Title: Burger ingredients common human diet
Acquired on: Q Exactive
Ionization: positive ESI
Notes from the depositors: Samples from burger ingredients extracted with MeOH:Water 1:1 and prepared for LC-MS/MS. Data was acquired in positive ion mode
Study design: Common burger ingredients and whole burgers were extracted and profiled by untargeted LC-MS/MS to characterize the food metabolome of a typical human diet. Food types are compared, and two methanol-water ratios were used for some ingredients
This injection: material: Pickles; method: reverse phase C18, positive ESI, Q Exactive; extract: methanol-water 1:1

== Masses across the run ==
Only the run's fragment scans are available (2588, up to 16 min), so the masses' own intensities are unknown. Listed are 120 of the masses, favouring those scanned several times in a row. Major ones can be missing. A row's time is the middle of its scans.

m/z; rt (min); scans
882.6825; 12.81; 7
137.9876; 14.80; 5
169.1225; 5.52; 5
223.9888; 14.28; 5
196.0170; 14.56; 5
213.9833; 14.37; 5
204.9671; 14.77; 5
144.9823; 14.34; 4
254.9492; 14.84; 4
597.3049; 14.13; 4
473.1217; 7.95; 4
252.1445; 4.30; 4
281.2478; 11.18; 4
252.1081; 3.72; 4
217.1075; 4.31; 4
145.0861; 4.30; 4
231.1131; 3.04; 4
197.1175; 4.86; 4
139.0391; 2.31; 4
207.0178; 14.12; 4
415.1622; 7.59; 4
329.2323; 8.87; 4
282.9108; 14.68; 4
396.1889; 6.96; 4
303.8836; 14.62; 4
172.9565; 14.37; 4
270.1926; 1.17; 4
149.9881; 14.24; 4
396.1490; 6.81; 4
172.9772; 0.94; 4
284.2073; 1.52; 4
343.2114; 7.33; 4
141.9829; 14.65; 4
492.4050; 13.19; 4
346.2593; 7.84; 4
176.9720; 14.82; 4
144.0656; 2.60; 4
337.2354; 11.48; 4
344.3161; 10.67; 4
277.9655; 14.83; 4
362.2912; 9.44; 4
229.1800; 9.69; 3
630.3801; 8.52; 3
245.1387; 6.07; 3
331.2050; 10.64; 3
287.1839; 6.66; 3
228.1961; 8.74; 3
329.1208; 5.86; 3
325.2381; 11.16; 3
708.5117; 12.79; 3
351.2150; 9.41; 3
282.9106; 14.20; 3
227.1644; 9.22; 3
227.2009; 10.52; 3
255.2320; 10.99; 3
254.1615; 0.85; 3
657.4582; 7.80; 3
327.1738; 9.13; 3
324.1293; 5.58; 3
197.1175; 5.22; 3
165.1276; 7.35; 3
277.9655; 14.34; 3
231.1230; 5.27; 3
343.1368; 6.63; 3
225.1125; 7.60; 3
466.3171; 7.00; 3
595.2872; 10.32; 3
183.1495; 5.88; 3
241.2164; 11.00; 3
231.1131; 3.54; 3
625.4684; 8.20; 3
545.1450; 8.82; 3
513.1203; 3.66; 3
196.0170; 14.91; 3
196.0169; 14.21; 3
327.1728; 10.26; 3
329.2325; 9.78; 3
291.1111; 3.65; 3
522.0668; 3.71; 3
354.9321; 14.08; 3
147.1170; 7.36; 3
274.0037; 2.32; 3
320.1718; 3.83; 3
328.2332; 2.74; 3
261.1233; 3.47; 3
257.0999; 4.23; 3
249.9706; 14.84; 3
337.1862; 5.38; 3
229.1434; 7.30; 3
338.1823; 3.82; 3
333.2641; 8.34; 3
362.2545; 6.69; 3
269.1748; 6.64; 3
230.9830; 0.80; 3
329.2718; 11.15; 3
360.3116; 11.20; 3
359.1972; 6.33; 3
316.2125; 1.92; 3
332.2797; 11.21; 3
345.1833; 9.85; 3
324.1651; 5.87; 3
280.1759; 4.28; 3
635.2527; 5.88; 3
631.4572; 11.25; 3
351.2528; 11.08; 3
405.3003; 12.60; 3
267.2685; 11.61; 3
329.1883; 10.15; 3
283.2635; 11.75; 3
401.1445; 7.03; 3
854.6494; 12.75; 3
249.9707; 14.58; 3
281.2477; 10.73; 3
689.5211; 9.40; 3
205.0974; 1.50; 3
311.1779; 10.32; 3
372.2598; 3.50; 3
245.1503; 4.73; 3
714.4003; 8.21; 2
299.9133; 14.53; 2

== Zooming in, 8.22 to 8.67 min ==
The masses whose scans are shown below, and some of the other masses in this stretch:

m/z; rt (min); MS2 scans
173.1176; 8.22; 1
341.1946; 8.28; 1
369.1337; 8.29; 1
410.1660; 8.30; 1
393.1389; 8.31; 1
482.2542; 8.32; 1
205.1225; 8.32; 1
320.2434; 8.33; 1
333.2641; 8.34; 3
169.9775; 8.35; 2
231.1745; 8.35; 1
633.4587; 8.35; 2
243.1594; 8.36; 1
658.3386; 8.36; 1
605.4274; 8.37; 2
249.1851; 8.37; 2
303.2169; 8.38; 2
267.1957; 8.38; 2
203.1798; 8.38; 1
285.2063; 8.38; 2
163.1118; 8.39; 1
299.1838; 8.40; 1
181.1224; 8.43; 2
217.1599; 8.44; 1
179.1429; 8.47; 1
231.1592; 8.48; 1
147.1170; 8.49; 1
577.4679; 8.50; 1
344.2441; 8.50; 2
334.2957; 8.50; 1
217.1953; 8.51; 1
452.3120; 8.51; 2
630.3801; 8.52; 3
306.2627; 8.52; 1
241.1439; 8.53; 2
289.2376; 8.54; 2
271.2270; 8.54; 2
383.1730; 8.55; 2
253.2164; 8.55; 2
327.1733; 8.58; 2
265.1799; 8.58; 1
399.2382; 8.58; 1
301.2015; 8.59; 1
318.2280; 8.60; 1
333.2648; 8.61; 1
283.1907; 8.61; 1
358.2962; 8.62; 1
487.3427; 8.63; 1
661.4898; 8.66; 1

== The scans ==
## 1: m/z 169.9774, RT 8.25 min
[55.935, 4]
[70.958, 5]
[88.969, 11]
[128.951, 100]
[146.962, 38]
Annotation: Reads as inorganic or metal-containing ion. Confidence 0.80.

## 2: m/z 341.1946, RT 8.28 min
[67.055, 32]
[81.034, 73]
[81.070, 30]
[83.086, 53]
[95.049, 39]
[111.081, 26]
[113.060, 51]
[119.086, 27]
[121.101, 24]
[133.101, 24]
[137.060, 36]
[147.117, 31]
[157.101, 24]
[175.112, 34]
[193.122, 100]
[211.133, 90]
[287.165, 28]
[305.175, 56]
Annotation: Ion formula C18H29O6+; adduct and structure open. Confidence 0.93.
Fragment ions: 305.175 C18H25O4+ (2 H2O lost); 287.165 C18H23O3+ (3 H2O lost); 211.133 C12H19O3+ (C6H10O3 lost); 193.122 C12H17O2+ (C6H12O4 lost); 175.112 C12H15O+ (C6H14O5 lost); 157.101 C12H13+; 147.117 C11H15+ (C7H14O6 lost); 137.060 C8H9O2+; 119.086 C9H11+; 113.060 C6H9O2+; 111.081 C7H11O+; 95.049 C6H7O+; 83.086 C6H11+; 81.070 C6H9+; 81.034 C5H5O+; 67.055 C5H7+

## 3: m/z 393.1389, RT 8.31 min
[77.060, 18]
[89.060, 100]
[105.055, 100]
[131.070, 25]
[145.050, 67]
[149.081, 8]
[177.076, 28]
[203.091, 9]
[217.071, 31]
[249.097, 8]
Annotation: Best ion formula, uncertain: C16H25O11+. Confidence 0.62.
Fragment ions: 249.097 C10H17O7+ (C6H8O4 lost); 217.071 C9H13O6+ (C7H12O5 lost); 203.091 C9H15O5+ (C7H10O6 lost); 177.076 C7H13O5+; 149.081 C6H13O4+; 145.050 C6H9O4+; 131.070 C6H11O3+; 105.055 C4H9O3+; 89.060 C4H9O2+; 77.060 C3H9O2+

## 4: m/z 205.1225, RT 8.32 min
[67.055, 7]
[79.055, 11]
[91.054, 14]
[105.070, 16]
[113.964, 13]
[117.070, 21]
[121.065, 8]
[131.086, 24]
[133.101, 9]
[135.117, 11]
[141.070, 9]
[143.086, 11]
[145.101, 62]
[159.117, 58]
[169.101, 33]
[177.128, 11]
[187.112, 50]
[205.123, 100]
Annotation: Ion formula C13H17O2+; adduct and structure open. Confidence 1.00.
Fragment ions: 205.123 precursor; 187.112 C13H15O+ (H2O lost); 177.128 C12H17O+ (CO lost); 169.101 C13H13+ (2 H2O lost); 159.117 C12H15+ (CH2O2 lost); 145.101 C11H13+ (C2H4O2 lost); 143.086 C11H11+ (C2H6O2 lost); 141.070 C11H9+; 131.086 C10H11+ (C3H6O2 lost); 121.065 C8H9O+ (C5H8O lost); 117.070 C9H9+ (C4H8O2 lost); 105.070 C8H9+ (C5H8O2 lost); 91.054 C7H7+ (C6H10O2 lost); 79.055 C6H7+ (C7H10O2 lost); 67.055 C5H7+ (C8H10O2 lost)

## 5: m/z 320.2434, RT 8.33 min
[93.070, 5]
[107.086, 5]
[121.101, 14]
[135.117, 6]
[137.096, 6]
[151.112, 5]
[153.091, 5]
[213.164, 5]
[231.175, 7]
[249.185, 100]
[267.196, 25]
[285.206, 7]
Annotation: Ion C16H34NO5+, likely [M+NH4]+ of C16H30O5; structure open. Confidence 0.99.
Fragment ions: 285.206 C16H29O4+ (H2O + NH3 lost); 267.196 C16H27O3+ (2 H2O + NH3 lost); 249.185 C16H25O2+; 231.175 C16H23O+; 153.091 C9H13O2+; 151.112 C10H15O+; 137.096 C9H13O+; 107.086 C8H11+; 93.070 C7H9+

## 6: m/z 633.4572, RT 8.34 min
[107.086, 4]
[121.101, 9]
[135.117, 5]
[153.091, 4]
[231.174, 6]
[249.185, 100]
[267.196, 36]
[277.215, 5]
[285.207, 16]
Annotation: Ion formula C34H65O10+; adduct and structure open. Confidence 0.96.
Fragment ions: 285.207 C16H29O4+; 267.196 C16H27O3+; 249.185 C16H25O2+; 231.174 C16H23O+; 153.091 C9H13O2+; 107.086 C8H11+

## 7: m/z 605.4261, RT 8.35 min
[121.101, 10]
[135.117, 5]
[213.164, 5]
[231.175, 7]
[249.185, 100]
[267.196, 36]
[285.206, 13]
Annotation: Appears at about the same time as scan 5, and the two masses fit one molecule, C16H30O5, as [M+NH4]+ there and [2M+H]+ here. That would make the ion C32H61O10+.
Fragment ions: 285.206 C16H29O4+; 267.196 C16H27O3+; 249.185 C16H25O2+; 231.175 C16H23O+; 213.164 C16H21+

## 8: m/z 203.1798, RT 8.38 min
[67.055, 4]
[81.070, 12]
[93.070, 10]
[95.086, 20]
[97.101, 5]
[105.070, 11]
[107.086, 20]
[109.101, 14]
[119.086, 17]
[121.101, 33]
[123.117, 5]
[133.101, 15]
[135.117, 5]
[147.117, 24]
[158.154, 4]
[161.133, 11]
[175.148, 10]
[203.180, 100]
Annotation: Ion formula C15H23+; adduct and structure open. Confidence 1.00.
Fragment ions: 203.180 precursor; 175.148 C13H19+ (C2H4 lost); 161.133 C12H17+ (C3H6 lost); 147.117 C11H15+ (C4H8 lost); 123.117 C9H15+ (C6H8 lost); 119.086 C9H11+ (C6H12 lost); 109.101 C8H13+ (C7H10 lost); 107.086 C8H11+ (C7H12 lost); 105.070 C8H9+ (C7H14 lost); 97.101 C7H13+ (C8H10 lost); 95.086 C7H11+ (C8H12 lost); 93.070 C7H9+ (C8H14 lost); 81.070 C6H9+ (C9H14 lost); 67.055 C5H7+ (C10H16 lost)

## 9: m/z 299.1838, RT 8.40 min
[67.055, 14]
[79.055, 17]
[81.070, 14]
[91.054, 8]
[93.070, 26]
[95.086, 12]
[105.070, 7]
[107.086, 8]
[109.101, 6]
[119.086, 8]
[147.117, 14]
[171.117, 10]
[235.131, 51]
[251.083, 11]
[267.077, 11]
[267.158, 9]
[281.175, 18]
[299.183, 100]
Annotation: Losses from the precursor: CH4O to 267.158. Low-mass fragments fit 171.117 C13H15+, 147.117 C11H15+, 119.086 C9H11+, 109.101 C8H13+, 107.086 C8H11+, 105.070 C8H9+, 95.086 C7H11+, 93.070 C7H9+, 91.054 C7H7+, 81.070 C6H9+, 79.055 C6H7+, 67.055 C5H7+.

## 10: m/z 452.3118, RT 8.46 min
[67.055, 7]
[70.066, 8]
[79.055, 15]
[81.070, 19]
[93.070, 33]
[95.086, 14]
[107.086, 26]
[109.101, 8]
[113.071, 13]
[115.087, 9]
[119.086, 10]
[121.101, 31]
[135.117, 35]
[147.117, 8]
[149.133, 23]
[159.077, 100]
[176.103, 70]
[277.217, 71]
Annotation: Ion C24H42N3O5+, likely [M+H]+ of C24H41N3O5; structure open. Confidence 0.77.
Fragment ions: 277.217 C18H29O2+ (C6H13N3O3 lost); 176.103 C6H14N3O3+; 159.077 C6H11N2O3+; 149.133 C11H17+; 147.117 C11H15+; 119.086 C9H11+; 115.087 C5H11N2O+; 113.071 C5H9N2O+; 109.101 C8H13+; 107.086 C8H11+; 95.086 C7H11+; 93.070 C7H9+; 81.070 C6H9+; 79.055 C6H7+; 70.066 C4H8N+; 67.055 C5H7+

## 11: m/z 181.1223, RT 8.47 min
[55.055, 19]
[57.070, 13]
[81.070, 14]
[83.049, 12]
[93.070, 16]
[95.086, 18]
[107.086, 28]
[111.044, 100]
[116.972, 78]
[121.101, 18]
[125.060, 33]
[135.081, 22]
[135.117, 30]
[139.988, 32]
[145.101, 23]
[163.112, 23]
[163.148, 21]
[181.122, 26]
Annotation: Ion C11H17O2+, likely [M+H]+ of C11H16O2; structure open. Confidence 0.83.
Fragment ions: 181.122 precursor; 163.112 C11H15O+ (H2O lost); 145.101 C11H13+ (2 H2O lost); 135.081 C9H11O+ (C2H6O lost); 125.060 C7H9O2+ (C4H8 lost); 111.044 C6H7O2+ (C5H10 lost); 107.086 C8H11+ (C3H6O2 lost); 95.086 C7H11+ (C4H6O2 lost); 93.070 C7H9+ (C4H8O2 lost); 83.049 C5H7O+ (C6H10O lost); 81.070 C6H9+ (C5H8O2 lost); 57.070 C4H9+ (C7H8O2 lost); 55.055 C4H7+ (C7H10O2 lost)

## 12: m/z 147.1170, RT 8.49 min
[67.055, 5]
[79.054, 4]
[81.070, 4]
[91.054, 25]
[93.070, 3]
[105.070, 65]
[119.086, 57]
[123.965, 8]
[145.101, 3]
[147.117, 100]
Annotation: Ion formula C11H15+; adduct and structure open. Confidence 1.00.
Fragment ions: 147.117 precursor; 119.086 C9H11+ (C2H4 lost); 105.070 C8H9+ (C3H6 lost); 93.070 C7H9+ (C4H6 lost); 91.054 C7H7+ (C4H8 lost); 81.070 C6H9+ (C5H6 lost); 79.054 C6H7+ (C5H8 lost); 67.055 C5H7+ (C6H8 lost)

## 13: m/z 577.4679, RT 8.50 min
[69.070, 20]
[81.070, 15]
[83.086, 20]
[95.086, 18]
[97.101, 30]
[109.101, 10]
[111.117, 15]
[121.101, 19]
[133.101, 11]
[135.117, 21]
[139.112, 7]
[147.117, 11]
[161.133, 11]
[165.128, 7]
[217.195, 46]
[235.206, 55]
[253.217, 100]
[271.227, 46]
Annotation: Ion formula C32H65O8+; adduct and structure open. Confidence 1.00.
Fragment ions: 271.227 C16H31O3+; 253.217 C16H29O2+; 235.206 C16H27O+; 217.195 C16H25+; 165.128 C11H17O+; 161.133 C12H17+; 147.117 C11H15+; 139.112 C9H15O+; 111.117 C8H15+; 109.101 C8H13+; 97.101 C7H13+; 95.086 C7H11+; 83.086 C6H11+; 81.070 C6H9+; 69.070 C5H9+

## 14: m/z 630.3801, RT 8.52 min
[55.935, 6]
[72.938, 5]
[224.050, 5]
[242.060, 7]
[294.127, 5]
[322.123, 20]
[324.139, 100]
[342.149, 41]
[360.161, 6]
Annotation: Candidate ion formulas, none certain: C39H52NO6+, score 0.52. Under C39H52NO6+: fragments: 360.161 C23H22NO3+, 342.149 C23H20NO2+, 324.139 C23H18NO+, 322.123 C23H16NO+, 294.127 C22H16N+.

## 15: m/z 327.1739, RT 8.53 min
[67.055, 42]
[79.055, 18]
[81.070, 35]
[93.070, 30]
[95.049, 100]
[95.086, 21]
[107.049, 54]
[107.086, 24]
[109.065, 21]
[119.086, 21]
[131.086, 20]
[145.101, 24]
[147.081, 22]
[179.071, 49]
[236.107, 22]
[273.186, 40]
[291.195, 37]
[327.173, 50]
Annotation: Candidate ion formulas, none certain: C16H27N2O3S+, score 0.39. Low-mass fragments fit 145.101 C11H13+, 131.086 C10H11+, 119.086 C9H11+, 109.065 C7H9O+, 107.086 C8H11+, 107.049 C7H7O+, 95.086 C7H11+, 95.049 C6H7O+, 93.070 C7H9+, 81.070 C6H9+, 79.055 C6H7+, 67.055 C5H7+.

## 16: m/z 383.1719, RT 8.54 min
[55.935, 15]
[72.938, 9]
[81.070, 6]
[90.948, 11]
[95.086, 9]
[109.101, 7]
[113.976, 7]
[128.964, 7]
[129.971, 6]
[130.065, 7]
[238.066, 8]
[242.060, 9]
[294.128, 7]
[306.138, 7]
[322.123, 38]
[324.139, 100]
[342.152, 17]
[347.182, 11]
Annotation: Reads as iron adduct ion (FeC16H34NO4Na+). Confidence 0.53.

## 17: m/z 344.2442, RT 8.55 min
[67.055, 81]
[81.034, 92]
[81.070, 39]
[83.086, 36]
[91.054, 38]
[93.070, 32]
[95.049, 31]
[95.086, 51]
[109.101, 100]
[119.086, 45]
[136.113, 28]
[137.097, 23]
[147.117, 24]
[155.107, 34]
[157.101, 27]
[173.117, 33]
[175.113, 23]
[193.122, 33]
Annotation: Best ion formula, uncertain: C18H34NO5+. This scan alone may not settle the call. Confidence 0.80.
Fragment ions: 175.113 C12H15O+; 173.117 C9H17O3+ (C9H17NO2 lost); 157.101 C12H13+; 155.107 C9H15O2+ (C9H19NO3 lost); 147.117 C11H15+; 137.097 C9H13O+; 119.086 C9H11+; 109.101 C8H13+; 95.086 C7H11+; 95.049 C6H7O+; 93.070 C7H9+; 91.054 C7H7+; 83.086 C6H11+; 81.070 C6H9+; 81.034 C5H5O+; 67.055 C5H7+

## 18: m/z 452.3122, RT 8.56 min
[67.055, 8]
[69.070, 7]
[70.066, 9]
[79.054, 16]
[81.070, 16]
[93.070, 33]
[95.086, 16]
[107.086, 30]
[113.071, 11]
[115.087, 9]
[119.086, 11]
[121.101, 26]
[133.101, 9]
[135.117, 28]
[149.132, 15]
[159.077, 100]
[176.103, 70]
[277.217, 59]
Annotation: Ion C24H42N3O5+, likely [M+H]+ of C24H41N3O5; structure open. Confidence 0.77.
Fragment ions: 277.217 C18H29O2+ (C6H13N3O3 lost); 176.103 C6H14N3O3+; 159.077 C6H11N2O3+; 149.132 C11H17+; 119.086 C9H11+; 115.087 C5H11N2O+; 113.071 C5H9N2O+; 107.086 C8H11+; 95.086 C7H11+; 93.070 C7H9+; 81.070 C6H9+; 79.054 C6H7+; 70.066 C4H8N+; 69.070 C5H9+; 67.055 C5H7+

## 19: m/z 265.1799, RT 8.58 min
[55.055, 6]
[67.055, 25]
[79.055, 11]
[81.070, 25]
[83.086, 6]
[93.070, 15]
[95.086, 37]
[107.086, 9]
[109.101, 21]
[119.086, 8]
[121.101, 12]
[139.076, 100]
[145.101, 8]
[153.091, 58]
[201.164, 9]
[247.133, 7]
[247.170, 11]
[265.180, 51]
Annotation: Ion formula C16H25O3+; adduct and structure open. Possibly formed in the source. Confidence 1.00.
Fragment ions: 265.180 precursor; 247.170 C16H23O2+ (H2O lost); 201.164 C15H21+ (CH2O2 + H2O lost); 153.091 C9H13O2+ (C7H12O lost); 145.101 C11H13+ (C5H12O3 lost); 139.076 C8H11O2+ (C8H14O lost); 119.086 C9H11+ (C7H14O3 lost); 109.101 C8H13+ (C8H12O3 lost); 107.086 C8H11+ (C8H14O3 lost); 95.086 C7H11+ (C9H14O3 lost); 93.070 C7H9+ (C9H16O3 lost); 83.086 C6H11+ (C10H14O3 lost); 81.070 C6H9+ (C10H16O3 lost); 79.055 C6H7+ (C10H18O3 lost); 67.055 C5H7+ (C11H18O3 lost); 55.055 C4H7+

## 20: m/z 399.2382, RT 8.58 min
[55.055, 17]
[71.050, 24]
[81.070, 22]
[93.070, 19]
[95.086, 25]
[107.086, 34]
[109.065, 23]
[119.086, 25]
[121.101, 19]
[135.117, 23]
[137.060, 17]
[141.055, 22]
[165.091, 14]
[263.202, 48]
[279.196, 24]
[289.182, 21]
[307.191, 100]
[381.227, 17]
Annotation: Ion formula C21H35O7+; adduct and structure open. Confidence 0.99.
Fragment ions: 381.227 C21H33O6+ (H2O lost); 307.191 C18H27O4+ (C3H8O3 lost); 279.196 C17H27O3+ (C4H8O4 lost); 165.091 C10H13O2+; 141.055 C7H9O3+; 137.060 C8H9O2+; 119.086 C9H11+; 109.065 C7H9O+; 107.086 C8H11+; 95.086 C7H11+; 93.070 C7H9+; 81.070 C6H9+; 71.050 C4H7O+; 55.055 C4H7+

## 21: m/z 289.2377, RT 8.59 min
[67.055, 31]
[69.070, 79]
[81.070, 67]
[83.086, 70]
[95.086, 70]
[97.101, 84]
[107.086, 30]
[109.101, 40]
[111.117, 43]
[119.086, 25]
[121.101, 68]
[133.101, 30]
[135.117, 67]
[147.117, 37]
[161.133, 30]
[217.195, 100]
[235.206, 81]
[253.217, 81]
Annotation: Ion C16H33O4+, likely [M+H]+ of C16H32O4; structure open. Confidence 1.00. Class: Fatty Acyls.
Candidates for C16H32O4 [M+H]+, with the chance of each: 10,16-dihydroxyhexadecanoic acid, O=C(O)CCCCCCCCC(O)CCCCCCO, p=13%; 9,16-dihydroxy-palmitic acid, O=C(O)CCCCCCCC(O)CCCCCCCO, p=5%; 11,16-dihydroxyhexadecanoic acid, O=C(O)CCCCCCCCCC(O)CCCCCO, p=3%; something else, p=79%
Fragment ions: 253.217 C16H29O2+ (2 H2O lost); 235.206 C16H27O+ (3 H2O lost); 217.195 C16H25+; 147.117 C11H15+; 119.086 C9H11+; 111.117 C8H15+ (C8H18O4 lost); 109.101 C8H13+; 107.086 C8H11+; 97.101 C7H13+ (C9H20O4 lost); 95.086 C7H11+; 83.086 C6H11+; 81.070 C6H9+; 69.070 C5H9+; 67.055 C5H7+

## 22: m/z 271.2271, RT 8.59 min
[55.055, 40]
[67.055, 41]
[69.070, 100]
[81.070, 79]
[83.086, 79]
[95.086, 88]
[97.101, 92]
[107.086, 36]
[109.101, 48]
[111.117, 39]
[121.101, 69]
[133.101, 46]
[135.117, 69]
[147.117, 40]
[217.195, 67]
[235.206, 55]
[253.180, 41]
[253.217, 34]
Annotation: Comes out with scan 21, and together they fit one molecule, C16H32O4, as [M+H]+ there and [M+H-H2O]+ here. So this ion is probably C16H31O3+.
Fragment ions: 253.217 C16H29O2+ (H2O lost); 235.206 C16H27O+ (2 H2O lost); 217.195 C16H25+ (3 H2O lost); 147.117 C11H15+; 111.117 C8H15+ (C8H16O3 lost); 109.101 C8H13+ (C8H18O3 lost); 107.086 C8H11+; 97.101 C7H13+ (C9H18O3 lost); 95.086 C7H11+ (C9H20O3 lost); 83.086 C6H11+ (C10H20O3 lost); 81.070 C6H9+ (C10H22O3 lost); 69.070 C5H9+; 67.055 C5H7+; 55.055 C4H7+

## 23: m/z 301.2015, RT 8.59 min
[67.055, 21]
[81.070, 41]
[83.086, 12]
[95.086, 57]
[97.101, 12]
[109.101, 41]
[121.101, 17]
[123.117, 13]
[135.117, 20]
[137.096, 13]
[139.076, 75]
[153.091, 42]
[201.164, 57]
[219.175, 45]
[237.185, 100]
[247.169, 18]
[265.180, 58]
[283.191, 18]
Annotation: Ion C16H29O5+, likely [M+H]+ of C16H28O5; structure open. Confidence 0.98.
Candidates for C16H28O5 [M+H]+, with the chance of each: O=C(O)CCCCCCCC(=O)CCCCCCC(=O)O (in silico), p=11%; something else, p=89%
Fragment ions: 283.191 C16H27O4+ (H2O lost); 265.180 C16H25O3+ (2 H2O lost); 247.169 C16H23O2+ (3 H2O lost); 237.185 C15H25O2+ (CH2O2 + H2O lost); 219.175 C15H23O+; 201.164 C15H21+; 153.091 C9H13O2+ (C7H16O3 lost); 139.076 C8H11O2+ (C8H18O3 lost); 137.096 C9H13O+ (C7H16O4 lost); 123.117 C9H15+ (C7H14O5 lost); 109.101 C8H13+ (C8H16O5 lost); 97.101 C7H13+; 95.086 C7H11+; 83.086 C6H11+; 81.070 C6H9+; 67.055 C5H7+

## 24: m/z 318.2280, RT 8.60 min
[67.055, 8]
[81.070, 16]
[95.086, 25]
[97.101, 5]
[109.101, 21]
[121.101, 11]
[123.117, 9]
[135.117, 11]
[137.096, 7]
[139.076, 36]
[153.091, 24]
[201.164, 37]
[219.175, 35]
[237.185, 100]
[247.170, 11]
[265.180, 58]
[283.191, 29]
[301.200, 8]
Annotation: Elutes with scan 23, and the two masses fit one molecule, C16H28O5, as [M+H]+ there and [M+NH4]+ here. That would make the ion C16H32NO5+.
Fragment ions: 301.200 C16H29O5+ (NH3 lost); 283.191 C16H27O4+ (H2O + NH3 lost); 265.180 C16H25O3+ (2 H2O + NH3 lost); 247.170 C16H23O2+; 237.185 C15H25O2+; 219.175 C15H23O+; 201.164 C15H21+; 153.091 C9H13O2+; 139.076 C8H11O2+; 137.096 C9H13O+; 123.117 C9H15+ (C7H17NO5 lost); 109.101 C8H13+; 97.101 C7H13+; 95.086 C7H11+; 81.070 C6H9+; 67.055 C5H7+

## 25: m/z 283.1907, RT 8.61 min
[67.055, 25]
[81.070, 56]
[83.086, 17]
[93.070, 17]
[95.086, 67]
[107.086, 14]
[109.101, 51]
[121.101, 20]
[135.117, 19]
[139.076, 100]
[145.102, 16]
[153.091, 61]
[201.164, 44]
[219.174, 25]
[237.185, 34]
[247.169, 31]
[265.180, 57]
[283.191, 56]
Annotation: Appears at about the same time as scan 23, and together they fit one molecule, C16H28O5, as [M+H]+ there and [M+H-H2O]+ here. That would make the ion C16H27O4+.
Fragment ions: 283.191 precursor; 265.180 C16H25O3+ (H2O lost); 247.169 C16H23O2+ (2 H2O lost); 237.185 C15H25O2+ (CH2O2 lost); 219.174 C15H23O+ (CH2O2 + H2O lost); 201.164 C15H21+; 153.091 C9H13O2+ (C7H14O2 lost); 145.102 C11H13+; 139.076 C8H11O2+ (C8H16O2 lost); 109.101 C8H13+ (C8H14O4 lost); 107.086 C8H11+ (C8H16O4 lost); 95.086 C7H11+ (C9H16O4 lost); 93.070 C7H9+ (C9H18O4 lost); 83.086 C6H11+; 81.070 C6H9+; 67.055 C5H7+

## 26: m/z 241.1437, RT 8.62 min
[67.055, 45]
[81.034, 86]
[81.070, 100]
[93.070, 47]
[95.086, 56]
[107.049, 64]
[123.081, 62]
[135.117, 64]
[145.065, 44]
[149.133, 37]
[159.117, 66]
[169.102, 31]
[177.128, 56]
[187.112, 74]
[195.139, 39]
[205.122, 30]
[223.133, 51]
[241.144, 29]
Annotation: A weak lead: FA 13:3;O2, C13H20O4, [M+H]+. Confidence 0.66.
Fragment ions: 241.144 precursor; 223.133 C13H19O3+ (H2O lost); 205.122 C13H17O2+ (2 H2O lost); 195.139 C12H19O2+ (CH2O2 lost); 187.112 C13H15O+ (3 H2O lost); 177.128 C12H17O+ (CH2O2 + H2O lost); 169.102 C13H13+; 159.117 C12H15+; 149.133 C11H17+ (C2H4O4 lost); 145.065 C10H9O+; 123.081 C8H11O+ (C5H10O3 lost); 107.049 C7H7O+ (C6H14O3 lost); 95.086 C7H11+ (C6H10O4 lost); 93.070 C7H9+ (C6H12O4 lost); 81.070 C6H9+ (C7H12O4 lost); 81.034 C5H5O+ (C8H16O3 lost); 67.055 C5H7+ (C8H14O4 lost)

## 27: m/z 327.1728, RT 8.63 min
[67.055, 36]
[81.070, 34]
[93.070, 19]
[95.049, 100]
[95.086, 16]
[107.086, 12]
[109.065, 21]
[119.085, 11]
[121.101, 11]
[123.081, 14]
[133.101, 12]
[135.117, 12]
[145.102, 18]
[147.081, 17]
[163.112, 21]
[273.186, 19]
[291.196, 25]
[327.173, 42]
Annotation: Candidate ion formulas, none certain: C17H28O4P+, score 0.52. Top candidate: [M+H]+ of C17H27O4P. Under C17H28O4P+: assigned ions: 163.112 C11H15O+, 147.081 C10H11O+, 145.102 C11H13+, 123.081 C8H11O+, 119.085 C9H11+, 109.065 C7H9O+, 107.086 C8H11+, 95.086 C7H11+, 95.049 C6H7O+, 93.070 C7H9+, 81.070 C6H9+, 67.055 C5H7+.

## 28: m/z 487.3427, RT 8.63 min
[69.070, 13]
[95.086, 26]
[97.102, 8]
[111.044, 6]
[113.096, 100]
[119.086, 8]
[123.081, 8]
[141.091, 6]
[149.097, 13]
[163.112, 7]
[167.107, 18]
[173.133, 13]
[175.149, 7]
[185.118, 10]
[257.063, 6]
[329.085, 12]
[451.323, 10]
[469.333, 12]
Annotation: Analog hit: Cucurbitacin IIb | CC(C)(O)CCC(=O)C(C)(O)C1C(O)CC2(C)C3CC=C4C(CC(O)C(O)C4(C)C)C3(C)C(=O)CC12C | [M+H-H2O]+ | delta -15.9949 | -O. Ion formula C30H47O5+. The scaffold is a hypothesis.
Fragment ions: 469.333 C30H45O4+ (H2O lost); 451.323 C30H43O3+ (2 H2O lost); 185.118 C10H17O3+; 175.149 C13H19+; 173.133 C13H17+; 167.107 C10H15O2+; 163.112 C11H15O+; 149.097 C10H13O+; 141.091 C8H13O2+; 123.081 C8H11O+; 119.086 C9H11+; 113.096 C7H13O+; 111.044 C6H7O2+; 97.102 C7H13+; 95.086 C7H11+; 69.070 C5H9+

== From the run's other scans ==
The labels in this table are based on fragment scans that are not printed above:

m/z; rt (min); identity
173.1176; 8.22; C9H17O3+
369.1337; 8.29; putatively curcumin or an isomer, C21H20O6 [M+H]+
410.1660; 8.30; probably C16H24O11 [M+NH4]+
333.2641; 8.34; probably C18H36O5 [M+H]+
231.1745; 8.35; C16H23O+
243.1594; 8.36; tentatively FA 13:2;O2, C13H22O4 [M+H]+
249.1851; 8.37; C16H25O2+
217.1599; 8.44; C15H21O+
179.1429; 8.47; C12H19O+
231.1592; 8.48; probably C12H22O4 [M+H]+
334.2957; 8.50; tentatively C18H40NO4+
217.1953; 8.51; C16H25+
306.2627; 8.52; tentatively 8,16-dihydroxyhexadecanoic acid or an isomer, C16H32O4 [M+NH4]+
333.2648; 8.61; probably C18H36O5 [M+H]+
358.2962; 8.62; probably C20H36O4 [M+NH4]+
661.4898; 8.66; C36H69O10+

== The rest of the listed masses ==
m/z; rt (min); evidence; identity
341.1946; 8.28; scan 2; C18H29O6+
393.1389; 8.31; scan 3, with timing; probably [M+H]+ of the molecule that gives 410.1660 (C16H24O11)
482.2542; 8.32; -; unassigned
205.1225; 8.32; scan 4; C13H17O2+
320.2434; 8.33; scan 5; probably C16H30O5 [M+NH4]+
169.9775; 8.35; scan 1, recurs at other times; probably an inorganic or metal-containing ion (perhaps background, or a peak's tail)
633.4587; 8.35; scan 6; C34H65O10+
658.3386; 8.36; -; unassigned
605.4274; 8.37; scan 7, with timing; probably [2M+H]+ of the molecule that gives 320.2434 (C16H30O5)
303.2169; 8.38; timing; probably [M+H]+ of the molecule that gives 320.2434 (C16H30O5)
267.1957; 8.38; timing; probably [M+H-2H2O]+ of the molecule that gives 320.2434 (C16H30O5)
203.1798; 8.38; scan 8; C15H23+
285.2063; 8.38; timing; probably [M+H-H2O]+ of the molecule that gives 320.2434 (C16H30O5)
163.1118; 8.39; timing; probably [M+H-H2O]+ of the molecule that gives 181.1224 (C11H16O2)
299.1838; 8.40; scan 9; unassigned
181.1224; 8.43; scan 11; probably C11H16O2 [M+H]+
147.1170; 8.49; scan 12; C11H15+
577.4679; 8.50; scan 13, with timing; probably [2M+H]+ of the molecule that gives 289.2376 (C16H32O4)
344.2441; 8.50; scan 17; tentatively C18H34NO5+
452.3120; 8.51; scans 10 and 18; probably C24H41N3O5 [M+H]+
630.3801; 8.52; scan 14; unassigned
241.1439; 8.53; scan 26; tentatively FA 13:3;O2, C13H20O4 [M+H]+
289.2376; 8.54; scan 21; probably C16H32O4 [M+H]+
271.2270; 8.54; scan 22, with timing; probably [M+H-H2O]+ of the molecule that gives 289.2376 (C16H32O4)
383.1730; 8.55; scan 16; probably an iron adduct ion
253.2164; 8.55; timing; probably [M+H-2H2O]+ of the molecule that gives 289.2376 (C16H32O4)
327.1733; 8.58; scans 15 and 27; unassigned
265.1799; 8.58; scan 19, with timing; probably [M+H-2H2O]+ of the molecule that gives 301.2015 (C16H28O5)
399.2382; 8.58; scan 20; C21H35O7+
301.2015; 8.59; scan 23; probably C16H28O5 [M+H]+
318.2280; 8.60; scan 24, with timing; probably [M+NH4]+ of the molecule that gives 301.2015 (C16H28O5)
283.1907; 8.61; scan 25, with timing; probably [M+H-H2O]+ of the molecule that gives 301.2015 (C16H28O5)
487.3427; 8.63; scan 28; C30H47O5+

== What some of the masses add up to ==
- At 8.30 min, 2 masses probably come from one molecule, C16H24O11: 410.1660 [M+NH4]+ and 393.1389 [M+H]+.
- At 8.33 min, 5 masses probably come from one molecule, C16H30O5: 320.2434 [M+NH4]+, 303.2169 [M+H]+, 285.2063 [M+H-H2O]+, 267.1957 [M+H-2H2O]+ and 605.4274 [2M+H]+.
- At 8.43 min, 2 masses probably come from one molecule, C11H16O2: 181.1224 [M+H]+ and 163.1118 [M+H-H2O]+.
- At 8.54 min, 4 masses probably come from one molecule, C16H32O4: 289.2376 [M+H]+, 271.2270 [M+H-H2O]+, 253.2164 [M+H-2H2O]+ and 577.4679 [2M+H]+.
- At 8.59 min, 4 masses probably come from one molecule, C16H28O5: 301.2015 [M+H]+, 318.2280 [M+NH4]+, 283.1907 [M+H-H2O]+ and 265.1799 [M+H-2H2O]+.